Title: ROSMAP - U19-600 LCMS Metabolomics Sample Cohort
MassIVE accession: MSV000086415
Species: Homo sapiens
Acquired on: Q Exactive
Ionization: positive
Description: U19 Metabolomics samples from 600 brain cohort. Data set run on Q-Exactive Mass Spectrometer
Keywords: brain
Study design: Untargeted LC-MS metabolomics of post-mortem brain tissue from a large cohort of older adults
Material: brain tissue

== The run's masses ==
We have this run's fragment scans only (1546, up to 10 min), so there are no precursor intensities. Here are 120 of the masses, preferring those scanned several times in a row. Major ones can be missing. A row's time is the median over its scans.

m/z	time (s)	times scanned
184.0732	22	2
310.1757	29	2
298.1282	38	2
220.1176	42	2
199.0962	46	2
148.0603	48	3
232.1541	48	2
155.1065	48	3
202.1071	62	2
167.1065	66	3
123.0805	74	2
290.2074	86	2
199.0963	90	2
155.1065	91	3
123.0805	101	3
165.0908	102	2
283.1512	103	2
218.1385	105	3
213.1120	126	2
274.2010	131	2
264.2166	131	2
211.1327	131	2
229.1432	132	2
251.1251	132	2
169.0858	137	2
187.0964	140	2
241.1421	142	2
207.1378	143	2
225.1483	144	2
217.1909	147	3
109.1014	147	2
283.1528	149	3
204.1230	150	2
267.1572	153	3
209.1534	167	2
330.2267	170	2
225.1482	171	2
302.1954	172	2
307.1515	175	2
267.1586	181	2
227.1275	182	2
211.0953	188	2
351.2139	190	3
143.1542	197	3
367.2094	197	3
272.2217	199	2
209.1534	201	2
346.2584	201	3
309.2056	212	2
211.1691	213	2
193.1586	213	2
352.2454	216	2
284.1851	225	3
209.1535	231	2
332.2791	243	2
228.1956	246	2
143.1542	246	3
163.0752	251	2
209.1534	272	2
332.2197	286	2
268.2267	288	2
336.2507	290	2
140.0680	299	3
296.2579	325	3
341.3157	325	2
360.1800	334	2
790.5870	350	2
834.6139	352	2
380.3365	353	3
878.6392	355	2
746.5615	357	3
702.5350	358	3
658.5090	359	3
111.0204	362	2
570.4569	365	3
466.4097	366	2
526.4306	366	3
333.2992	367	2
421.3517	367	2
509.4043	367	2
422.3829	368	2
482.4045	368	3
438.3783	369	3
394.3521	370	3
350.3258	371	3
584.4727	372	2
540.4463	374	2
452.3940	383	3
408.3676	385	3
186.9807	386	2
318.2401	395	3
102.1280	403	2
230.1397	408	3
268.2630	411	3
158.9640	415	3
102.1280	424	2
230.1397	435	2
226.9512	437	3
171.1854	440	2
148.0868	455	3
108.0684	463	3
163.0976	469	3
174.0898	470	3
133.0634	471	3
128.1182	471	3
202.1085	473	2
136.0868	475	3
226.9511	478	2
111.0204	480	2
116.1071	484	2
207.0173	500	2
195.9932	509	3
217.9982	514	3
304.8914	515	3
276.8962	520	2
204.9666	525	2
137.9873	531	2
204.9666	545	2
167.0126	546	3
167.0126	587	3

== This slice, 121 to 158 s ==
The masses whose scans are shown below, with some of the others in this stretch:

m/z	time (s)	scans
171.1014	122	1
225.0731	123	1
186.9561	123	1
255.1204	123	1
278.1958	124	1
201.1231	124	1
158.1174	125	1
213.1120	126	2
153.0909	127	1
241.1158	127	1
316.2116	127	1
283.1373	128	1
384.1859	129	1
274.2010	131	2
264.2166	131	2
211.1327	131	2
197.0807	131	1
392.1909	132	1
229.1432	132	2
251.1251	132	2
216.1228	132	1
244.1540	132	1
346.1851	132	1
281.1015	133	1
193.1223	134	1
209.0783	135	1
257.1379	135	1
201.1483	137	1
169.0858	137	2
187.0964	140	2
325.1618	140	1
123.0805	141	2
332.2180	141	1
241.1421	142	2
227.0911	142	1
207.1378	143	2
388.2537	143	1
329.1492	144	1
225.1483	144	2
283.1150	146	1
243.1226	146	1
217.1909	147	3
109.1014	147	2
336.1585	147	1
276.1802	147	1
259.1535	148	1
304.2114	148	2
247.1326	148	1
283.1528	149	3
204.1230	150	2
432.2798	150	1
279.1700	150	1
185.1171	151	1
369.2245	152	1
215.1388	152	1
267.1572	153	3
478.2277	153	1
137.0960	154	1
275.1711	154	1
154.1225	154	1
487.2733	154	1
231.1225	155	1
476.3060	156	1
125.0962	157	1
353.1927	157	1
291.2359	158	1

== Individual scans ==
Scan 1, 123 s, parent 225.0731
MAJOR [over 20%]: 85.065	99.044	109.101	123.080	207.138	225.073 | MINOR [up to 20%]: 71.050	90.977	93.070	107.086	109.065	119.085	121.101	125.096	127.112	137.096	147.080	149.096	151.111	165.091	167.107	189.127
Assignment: Likely formula C9H14O5 ([M+Na]+, ion C9H14NaO5+).
Fragment ions:
  71.050 C4H7O+
  85.065 C5H9O+
  93.070 C7H9+
  99.044 C5H7O2+
  107.086 C8H11+
  109.065 C7H9O+
  123.080 C8H11O+
  225.073 C9H14NaO5+ (precursor)

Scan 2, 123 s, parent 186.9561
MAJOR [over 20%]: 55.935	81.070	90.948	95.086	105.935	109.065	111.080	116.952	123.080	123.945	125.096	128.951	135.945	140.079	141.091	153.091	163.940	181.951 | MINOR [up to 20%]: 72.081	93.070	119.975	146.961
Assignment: Probably not a sample metabolite as such: iron adduct ion, FeC4H5NO4+.

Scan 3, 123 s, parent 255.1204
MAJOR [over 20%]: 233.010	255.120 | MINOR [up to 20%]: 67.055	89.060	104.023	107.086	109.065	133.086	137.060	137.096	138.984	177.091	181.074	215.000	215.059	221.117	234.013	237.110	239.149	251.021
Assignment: By mass alone: 133.086 C6H13O3+, 89.060 C4H9O2+. No formula scored well. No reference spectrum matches.

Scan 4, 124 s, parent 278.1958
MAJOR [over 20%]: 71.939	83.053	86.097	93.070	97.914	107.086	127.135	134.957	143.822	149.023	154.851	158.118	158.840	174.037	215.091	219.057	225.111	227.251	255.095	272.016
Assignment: Tentative composition C13H28NO5+. This ion alone may not settle the call. Much of the strong signal is not assigned to this ion.

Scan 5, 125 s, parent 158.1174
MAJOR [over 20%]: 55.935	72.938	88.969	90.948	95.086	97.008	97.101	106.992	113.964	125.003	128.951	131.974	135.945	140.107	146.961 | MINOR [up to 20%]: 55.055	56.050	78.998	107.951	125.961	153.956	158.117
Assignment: Likely formula C8H15NO2 ([M+H]+, ion C8H16NO2+). Much of the strong signal is not assigned to this ion.

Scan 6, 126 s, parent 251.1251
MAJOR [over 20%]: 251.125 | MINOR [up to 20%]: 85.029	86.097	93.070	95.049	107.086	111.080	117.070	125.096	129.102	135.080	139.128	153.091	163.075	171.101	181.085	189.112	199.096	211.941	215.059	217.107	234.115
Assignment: By mass alone: 171.101 C9H15O3+, 129.102 C6H13N2O+, 125.096 C8H13O+, 111.080 C7H11O+, 107.086 C8H11+, 95.049 C6H7O+, 93.070 C7H9+, 86.097 C5H12N+, 85.029 C4H5O2+. Commonly read as 86.097 (leucine or isoleucine immonium), though other structures fit. No formula scored well. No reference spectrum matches.

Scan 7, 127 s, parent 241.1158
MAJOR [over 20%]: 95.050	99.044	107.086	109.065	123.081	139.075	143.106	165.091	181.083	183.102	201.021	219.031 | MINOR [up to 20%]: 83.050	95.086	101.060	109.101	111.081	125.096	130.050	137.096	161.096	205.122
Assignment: By mass alone: 130.050 C5H8NO3+, 111.081 C7H11O+, 101.060 C5H9O2+, 99.044 C5H7O2+, 83.050 C5H7O+. No formula scored well. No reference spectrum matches.

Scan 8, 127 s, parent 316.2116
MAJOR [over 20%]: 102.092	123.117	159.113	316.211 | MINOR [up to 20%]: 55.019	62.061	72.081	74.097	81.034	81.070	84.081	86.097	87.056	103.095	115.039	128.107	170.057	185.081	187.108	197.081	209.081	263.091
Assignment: Tentative composition C16H30NO5+. A better scan would help confirm this.
Fragment ions:
  62.061 C2H8NO+
  72.081 C4H10N+
  81.034 C5H5O+
  81.070 C6H9+
  102.092 C5H12NO+
  115.039 C5H7O3+
  123.117 C9H15+
  185.081 C9H13O4+
  316.211 C16H30NO5+ (precursor)

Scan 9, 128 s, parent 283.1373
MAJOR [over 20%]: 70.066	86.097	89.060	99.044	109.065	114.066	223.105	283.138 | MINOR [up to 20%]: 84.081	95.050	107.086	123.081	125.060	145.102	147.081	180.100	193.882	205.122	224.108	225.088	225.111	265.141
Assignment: By mass alone: 145.102 C11H13+, 125.060 C7H9O2+, 123.081 C8H11O+, 114.066 C4H8N3O+, 109.065 C7H9O+, 107.086 C8H11+, 99.044 C5H7O2+, 95.050 C6H7O+, 89.060 C4H9O2+. Commonly read as 89.060 (polyethylene glycol unit), though other structures fit. No formula scored well. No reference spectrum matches.

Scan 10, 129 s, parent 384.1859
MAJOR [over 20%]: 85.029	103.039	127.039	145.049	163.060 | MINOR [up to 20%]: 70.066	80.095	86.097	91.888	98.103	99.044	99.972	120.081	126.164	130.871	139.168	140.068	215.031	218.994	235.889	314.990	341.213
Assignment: Likely formula C15H26O10 ([M+NH4]+, ion C15H30NO10+).
Ranked candidates for C15H26O10 [M+NH4]+:
  CC(C)OC1OC(COC(=O)CC(C)(O)CC(=O)O)C(O)C(O)C1O: 0.22
  CC(C)OC1OC(CO)C(OC(=O)CC(C)(O)CC(=O)O)C(O)C1O: 0.13
  not listed: 0.65
Fragment ions:
  85.029 C4H5O2+
  99.044 C5H7O2+
  103.039 C4H7O3+
  127.039 C6H7O3+
  145.049 C6H9O4+
  163.060 C6H11O5+

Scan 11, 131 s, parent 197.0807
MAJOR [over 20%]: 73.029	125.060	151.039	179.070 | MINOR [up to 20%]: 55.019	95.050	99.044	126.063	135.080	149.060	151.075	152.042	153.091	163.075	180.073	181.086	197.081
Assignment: Tentatively beta-Hydroxypropiovanillone, COc1cc(C(=O)CCO)ccc1O (C10H12O4, [M+H]+). Class: Organooxygen compounds.
Ranked candidates for C10H12O4 [M+H]+:
  beta-Hydroxypropiovanillone, COc1cc(C(=O)CCO)ccc1O: 0.56
  3-hydroxy-1-(3-hydroxy-4-methoxyphenyl)propan-1-one, COc1ccc(C(=O)CCO)cc1O: 0.03
  not listed: 0.41
Fragment ions:
  73.029 C3H5O2+
  95.050 C6H7O+
  125.060 C7H9O2+ (C3H4O2 lost)
  151.039 C8H7O3+ (C2H6O lost)
  179.070 C10H11O3+ (H2O lost)
  197.081 C10H13O4+ (precursor)

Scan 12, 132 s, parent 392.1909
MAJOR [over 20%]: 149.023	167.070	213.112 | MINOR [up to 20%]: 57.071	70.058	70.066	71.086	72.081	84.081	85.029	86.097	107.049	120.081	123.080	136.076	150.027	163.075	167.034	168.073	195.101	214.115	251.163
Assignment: Tentatively Dihydrosyringin, COc1cc(CCCO)cc(OC)c1OC1OC(CO)C(O)C(O)C1O or a related isomer (C17H26O9, [M+NH4]+).
Ranked candidates for C17H26O9 [M+NH4]+:
  Dihydrosyringin, COc1cc(CCCO)cc(OC)c1OC1OC(CO)C(O)C(O)C1O: 0.34
  not listed: 0.66
Fragment ions:
  57.071 C4H9+
  71.086 C5H11+
  149.023 C8H5O3+
  163.075 C10H11O2+
  167.034 C8H7O4+
  167.070 C9H11O3+
  195.101 C11H15O3+
  213.112 C11H17O4+

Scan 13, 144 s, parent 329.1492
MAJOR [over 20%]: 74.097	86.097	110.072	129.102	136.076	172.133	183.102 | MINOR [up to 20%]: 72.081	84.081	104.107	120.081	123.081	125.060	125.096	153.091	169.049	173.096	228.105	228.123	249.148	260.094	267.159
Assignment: Tentatively Tyr-Phe, NC(Cc1ccc(O)cc1)C(=O)NC(Cc1ccccc1)C(=O)O or a related isomer (C18H20N2O4, [M+H]+).
Fragment ions:
  72.081 C4H10N+
  74.097 C4H12N+
  84.081 C5H10N+
  86.097 C5H12N+
  104.107 C5H14NO+
  120.081 C8H10N+
  123.081 C8H11O+
  125.060 C7H9O2+
  125.096 C8H13O+
  129.102 C6H13N2O+
  136.076 C8H10NO+
  153.091 C9H13O2+
  169.049 C8H9O4+
  173.096 C12H13O+
  183.102 C10H15O3+
  260.094 C17H12N2O+•

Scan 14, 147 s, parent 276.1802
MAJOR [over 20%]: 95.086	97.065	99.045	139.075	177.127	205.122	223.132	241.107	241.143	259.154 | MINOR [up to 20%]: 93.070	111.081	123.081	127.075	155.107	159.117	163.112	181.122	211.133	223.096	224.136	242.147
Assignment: Likely formula C13H22O5 ([M+NH4]+, ion C13H26NO5+).
Fragment ions:
  93.070 C7H9+
  95.086 C7H11+
  97.065 C6H9O+
  99.045 C5H7O2+
  111.081 C7H11O+
  123.081 C8H11O+
  127.075 C7H11O2+
  139.075 C8H11O2+
  155.107 C9H15O2+
  159.117 C12H15+
  163.112 C11H15O+
  177.127 C12H17O+
  181.122 C11H17O2+
  205.122 C13H17O2+
  211.133 C12H19O3+
  223.132 C13H19O3+ (2 H2O + NH3 lost)
  241.143 C13H21O4+ (H2O + NH3 lost)
  259.154 C13H23O5+ (NH3 lost)

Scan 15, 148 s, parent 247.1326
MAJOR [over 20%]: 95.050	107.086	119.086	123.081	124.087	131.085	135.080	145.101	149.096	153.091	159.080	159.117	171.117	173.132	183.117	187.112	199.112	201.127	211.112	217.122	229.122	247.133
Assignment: Ion formula C15H19O3+; adduct and structure open.
Fragment ions:
  95.050 C6H7O+
  107.086 C8H11+
  119.086 C9H11+
  123.081 C8H11O+
  131.085 C10H11+
  135.080 C9H11O+
  145.101 C11H13+
  149.096 C10H13O+ (C5H6O2 lost)
  153.091 C9H13O2+ (C6H6O lost)
  159.080 C11H11O+ (C4H8O2 lost)
  159.117 C12H15+ (C3H4O3 lost)
  171.117 C13H15+ (C2H4O3 lost)
  173.132 C13H17+ (C2H2O3 lost)
  183.117 C14H15+ (CH2O2 + H2O lost)
  187.112 C13H15O+ (C2H4O2 lost)
  199.112 C14H15O+ (CH4O2 lost)
  201.127 C14H17O+ (CH2O2 lost)
  211.112 C15H15O+ (2 H2O lost)
  217.122 C14H17O2+ (CH2O lost)
  229.122 C15H17O2+ (H2O lost)
  247.133 C15H19O3+ (precursor)

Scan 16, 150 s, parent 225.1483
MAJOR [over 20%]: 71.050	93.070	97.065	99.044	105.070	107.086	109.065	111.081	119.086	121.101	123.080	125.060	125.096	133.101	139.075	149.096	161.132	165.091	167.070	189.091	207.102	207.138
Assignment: Ion formula C13H21O3+; adduct and structure open.
Fragment ions:
  71.050 C4H7O+
  93.070 C7H9+
  97.065 C6H9O+
  99.044 C5H7O2+
  105.070 C8H9+
  107.086 C8H11+
  109.065 C7H9O+
  111.081 C7H11O+
  119.086 C9H11+
  121.101 C9H13+
  123.080 C8H11O+
  125.060 C7H9O2+
  125.096 C8H13O+
  133.101 C10H13+ (C3H8O3 lost)
  139.075 C8H11O2+ (C5H10O lost)
  149.096 C10H13O+ (C3H8O2 lost)
  161.132 C12H17+ (CH2O2 + H2O lost)
  165.091 C10H13O2+ (C3H8O lost)
  167.070 C9H11O3+ (C4H10 lost)
  207.138 C13H19O2+ (H2O lost)

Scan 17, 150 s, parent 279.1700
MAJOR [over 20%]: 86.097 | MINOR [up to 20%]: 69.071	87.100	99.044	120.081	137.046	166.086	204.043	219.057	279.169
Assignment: Likely formula C15H22N2O3 ([M+H]+, ion C15H23N2O3+).
Ranked candidates for C15H22N2O3 [M+H]+:
  H-Ile-Phe, CCC(C)C(N)C(=O)NC(Cc1ccccc1)C(=O)O: 0.21
  H-Leu-Phe-OH, CC(C)CC(N)C(=O)NC(Cc1ccccc1)C(=O)O: 0.08
  not listed: 0.71
Fragment ions:
  69.071 C5H9+
  86.097 C5H12N+
  120.081 C8H10N+
  166.086 C9H12NO2+
  279.169 C15H23N2O3+ (precursor)

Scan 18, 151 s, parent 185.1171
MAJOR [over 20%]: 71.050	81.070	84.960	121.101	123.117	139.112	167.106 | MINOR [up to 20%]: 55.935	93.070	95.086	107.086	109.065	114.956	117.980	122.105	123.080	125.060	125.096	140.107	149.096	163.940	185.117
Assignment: Ion formula C10H17O3+; adduct and structure open.
Fragment ions:
  71.050 C4H7O+
  81.070 C6H9+
  93.070 C7H9+ (C3H8O3 lost)
  95.086 C7H11+ (C3H6O3 lost)
  107.086 C8H11+ (C2H6O3 lost)
  109.065 C7H9O+ (C3H8O2 lost)
  121.101 C9H13+ (CH2O2 + H2O lost)
  123.080 C8H11O+ (C2H6O2 lost)
  123.117 C9H15+ (CH2O3 lost)
  125.060 C7H9O2+ (C3H8O lost)
  125.096 C8H13O+ (C2H4O2 lost)
  139.112 C9H15O+ (CH2O2 lost)
  149.096 C10H13O+ (2 H2O lost)
  167.106 C10H15O2+ (H2O lost)
  185.117 C10H17O3+ (precursor)

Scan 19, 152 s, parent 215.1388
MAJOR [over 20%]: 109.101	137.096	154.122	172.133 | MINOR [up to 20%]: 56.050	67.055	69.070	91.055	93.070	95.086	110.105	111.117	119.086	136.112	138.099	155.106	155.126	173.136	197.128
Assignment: Ion formula C10H19N2O3+; adduct and structure open.
Fragment ions:
  56.050 C3H6N+
  67.055 C5H7+
  69.070 C5H9+
  95.086 C7H11+
  109.101 C8H13+
  119.086 C9H11+
  137.096 C9H13O+ (CH6N2O2 lost)
  154.122 C9H16NO+ (CH3NO2 lost)
  172.133 C9H18NO2+ (HNCO lost)

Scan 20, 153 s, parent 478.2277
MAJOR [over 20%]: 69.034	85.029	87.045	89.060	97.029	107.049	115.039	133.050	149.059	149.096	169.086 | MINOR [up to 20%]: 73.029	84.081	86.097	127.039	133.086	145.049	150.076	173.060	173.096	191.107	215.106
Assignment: Ion formula C21H36NO11+; adduct and structure open. Class: Fatty Acyls.
Fragment ions:
  69.034 C4H5O+
  73.029 C3H5O2+
  85.029 C4H5O2+
  87.045 C4H7O2+
  89.060 C4H9O2+
  97.029 C5H5O2+
  107.049 C7H7O+
  115.039 C5H7O3+
  127.039 C6H7O3+
  133.050 C5H9O4+
  133.086 C6H13O3+
  145.049 C6H9O4+
  149.059 C9H9O2+
  149.096 C10H13O+
  150.076 C5H12NO4+
  169.086 C9H13O3+
  173.060 C11H9O2+
  173.096 C12H13O+
  191.107 C12H15O2+
  215.106 C14H15O2+

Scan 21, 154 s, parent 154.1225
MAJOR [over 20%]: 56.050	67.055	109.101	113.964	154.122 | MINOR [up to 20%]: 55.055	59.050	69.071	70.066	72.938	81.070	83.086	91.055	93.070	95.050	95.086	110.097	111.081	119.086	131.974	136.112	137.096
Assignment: Ion formula C9H16NO+; adduct and structure open.
Fragment ions:
  55.055 C4H7+ (C5H9NO lost)
  56.050 C3H6N+ (C6H10O lost)
  59.050 C3H7O+ (C6H9N lost)
  67.055 C5H7+ (C4H9NO lost)
  69.071 C5H9+ (C4H7NO lost)
  70.066 C4H8N+ (C5H8O lost)
  81.070 C6H9+ (C3H7NO lost)
  83.086 C6H11+ (C3H5NO lost)
  91.055 C7H7+
  93.070 C7H9+ (C2H7NO lost)
  95.086 C7H11+ (C2H5NO lost)
  109.101 C8H13+ (CH3NO lost)
  110.097 C7H12N+ (C2H4O lost)
  111.081 C7H11O+ (C2H5N lost)
  119.086 C9H11+ (H2O + NH3 lost)
  136.112 C9H14N+ (H2O lost)
  137.096 C9H13O+ (NH3 lost)
  154.122 C9H16NO+ (precursor)

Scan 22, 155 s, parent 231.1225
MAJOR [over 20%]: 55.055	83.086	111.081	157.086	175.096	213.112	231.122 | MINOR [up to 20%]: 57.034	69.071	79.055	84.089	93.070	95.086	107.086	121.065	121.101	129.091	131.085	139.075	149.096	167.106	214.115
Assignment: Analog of Suberyl glycine (O=C(O)CCCCCCC(=O)NCC(=O)O); mass difference -0.9952, +CH -N. (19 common, 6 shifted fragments) So [M+H]+ of C11H18O5. The scaffold is a hypothesis.
Fragment ions:
  55.055 C4H7+
  69.071 C5H9+
  79.055 C6H7+
  83.086 C6H11+
  93.070 C7H9+
  95.086 C7H11+
  111.081 C7H11O+
  121.065 C8H9O+
  129.091 C7H13O2+
  139.075 C8H11O2+ (C3H8O3 lost)
  149.096 C10H13O+
  157.086 C8H13O3+ (C3H6O2 lost)
  167.106 C10H15O2+ (CH2O2 + H2O lost)
  175.096 C8H15O4+ (C3H4O lost)
  213.112 C11H17O4+ (H2O lost)
  231.122 C11H19O5+ (precursor)

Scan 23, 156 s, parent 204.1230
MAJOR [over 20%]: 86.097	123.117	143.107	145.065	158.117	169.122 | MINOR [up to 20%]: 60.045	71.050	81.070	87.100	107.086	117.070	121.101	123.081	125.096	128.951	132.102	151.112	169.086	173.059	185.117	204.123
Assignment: Ion formula C9H18NO4+; adduct and structure open.
Fragment ions:
  60.045 C2H6NO+
  71.050 C4H7O+
  81.070 C6H9+
  86.097 C5H12N+
  107.086 C8H11+
  123.081 C8H11O+
  125.096 C8H13O+ (CH5NO3 lost)
  132.102 C6H14NO2+ (C3H4O2 lost)
  143.107 C8H15O2+ (CH3NO2 lost)
  158.117 C8H16NO2+ (CH2O2 lost)
  169.086 C9H13O3+ (H2O + NH3 lost)
  204.123 C9H18NO4+ (precursor)

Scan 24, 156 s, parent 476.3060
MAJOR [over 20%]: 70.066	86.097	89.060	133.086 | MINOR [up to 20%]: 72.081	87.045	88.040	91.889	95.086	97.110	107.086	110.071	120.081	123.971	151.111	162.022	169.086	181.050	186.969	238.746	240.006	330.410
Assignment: Tentative composition C20H46NO11+.
Fragment ions:
  87.045 C4H7O2+
  89.060 C4H9O2+
  95.086 C7H11+
  107.086 C8H11+
  133.086 C6H13O3+
  151.111 C10H15O+
  169.086 C9H13O3+
  181.050 C9H9O4+

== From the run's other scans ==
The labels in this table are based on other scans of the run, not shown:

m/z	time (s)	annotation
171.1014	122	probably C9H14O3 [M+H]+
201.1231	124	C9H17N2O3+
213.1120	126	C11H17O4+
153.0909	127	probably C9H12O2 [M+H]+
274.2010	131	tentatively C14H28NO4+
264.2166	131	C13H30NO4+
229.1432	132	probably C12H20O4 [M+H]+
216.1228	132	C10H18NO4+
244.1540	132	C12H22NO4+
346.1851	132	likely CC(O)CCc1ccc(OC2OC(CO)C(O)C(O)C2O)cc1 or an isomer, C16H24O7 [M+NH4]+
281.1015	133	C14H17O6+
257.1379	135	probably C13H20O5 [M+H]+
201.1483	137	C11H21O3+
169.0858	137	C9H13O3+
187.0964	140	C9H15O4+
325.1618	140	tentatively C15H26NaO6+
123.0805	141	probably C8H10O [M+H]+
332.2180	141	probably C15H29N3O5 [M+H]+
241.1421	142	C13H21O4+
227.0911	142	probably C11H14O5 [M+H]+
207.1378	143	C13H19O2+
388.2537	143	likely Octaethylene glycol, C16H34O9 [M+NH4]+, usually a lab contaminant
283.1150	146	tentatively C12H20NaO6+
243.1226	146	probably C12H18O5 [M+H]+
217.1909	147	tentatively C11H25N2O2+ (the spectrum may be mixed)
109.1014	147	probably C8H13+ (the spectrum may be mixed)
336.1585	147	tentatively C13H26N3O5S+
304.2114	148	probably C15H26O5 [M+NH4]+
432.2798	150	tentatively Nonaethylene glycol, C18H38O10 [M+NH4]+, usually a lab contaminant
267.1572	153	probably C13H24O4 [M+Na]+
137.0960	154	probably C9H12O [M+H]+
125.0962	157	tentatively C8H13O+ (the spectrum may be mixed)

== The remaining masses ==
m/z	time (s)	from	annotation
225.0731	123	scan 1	probably C9H14O5 [M+Na]+
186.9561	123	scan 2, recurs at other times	probably an iron adduct ion (perhaps background, or a peak's tail)
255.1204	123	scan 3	unknown
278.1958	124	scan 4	tentatively C13H28NO5+ (the spectrum may be mixed)
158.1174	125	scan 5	probably C8H15NO2 [M+H]+ (the spectrum may be mixed)
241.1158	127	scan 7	unknown
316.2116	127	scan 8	tentatively C16H30NO5+
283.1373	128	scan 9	unknown
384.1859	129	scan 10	probably C15H26O10 [M+NH4]+
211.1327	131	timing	probably [M+H-H2O]+ of the molecule that gives 229.1432 (C12H20O4)
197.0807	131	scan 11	tentatively beta-Hydroxypropiovanillone, C10H12O4 [M+H]+
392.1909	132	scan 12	tentatively Dihydrosyringin or an isomer, C17H26O9 [M+NH4]+
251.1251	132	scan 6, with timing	probably [M+Na]+ of the molecule that gives 229.1432 (C12H20O4)
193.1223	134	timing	probably [M+H-2H2O]+ of the molecule that gives 229.1432 (C12H20O4)
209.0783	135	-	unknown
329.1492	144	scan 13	tentatively Tyr-Phe or an isomer, C18H20N2O4 [M+H]+
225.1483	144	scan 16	C13H21O3+
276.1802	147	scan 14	probably C13H22O5 [M+NH4]+
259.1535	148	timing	probably [M+H]+ of the molecule that gives 276.1802 (C13H22O5)
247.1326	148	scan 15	C15H19O3+
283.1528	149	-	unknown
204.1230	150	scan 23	C9H18NO4+
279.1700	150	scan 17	probably C15H22N2O3 [M+H]+
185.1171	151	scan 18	C10H17O3+
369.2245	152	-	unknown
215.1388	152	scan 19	C10H19N2O3+
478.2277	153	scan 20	C21H36NO11+
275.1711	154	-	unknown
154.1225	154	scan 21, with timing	probably [M+NH4]+ of the molecule that gives 137.0960 (C9H12O)
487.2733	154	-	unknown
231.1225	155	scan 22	probably C11H18O5 [M+H]+
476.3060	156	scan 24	tentatively C20H46NO11+, in a PEG-type series, so probably a contaminant
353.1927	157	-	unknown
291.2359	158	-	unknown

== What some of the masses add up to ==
- At 132 s, 4 masses probably come from one molecule, C12H20O4: 229.1432 [M+H]+, 251.1251 [M+Na]+, 211.1327 [M+H-H2O]+ and 193.1223 [M+H-2H2O]+.
- At 147 s, 2 masses probably come from one molecule, C13H22O5: 276.1802 [M+NH4]+ and 259.1535 [M+H]+.
- At 154 s, 2 masses probably come from one molecule, C9H12O: 137.0960 [M+H]+ and 154.1225 [M+NH4]+.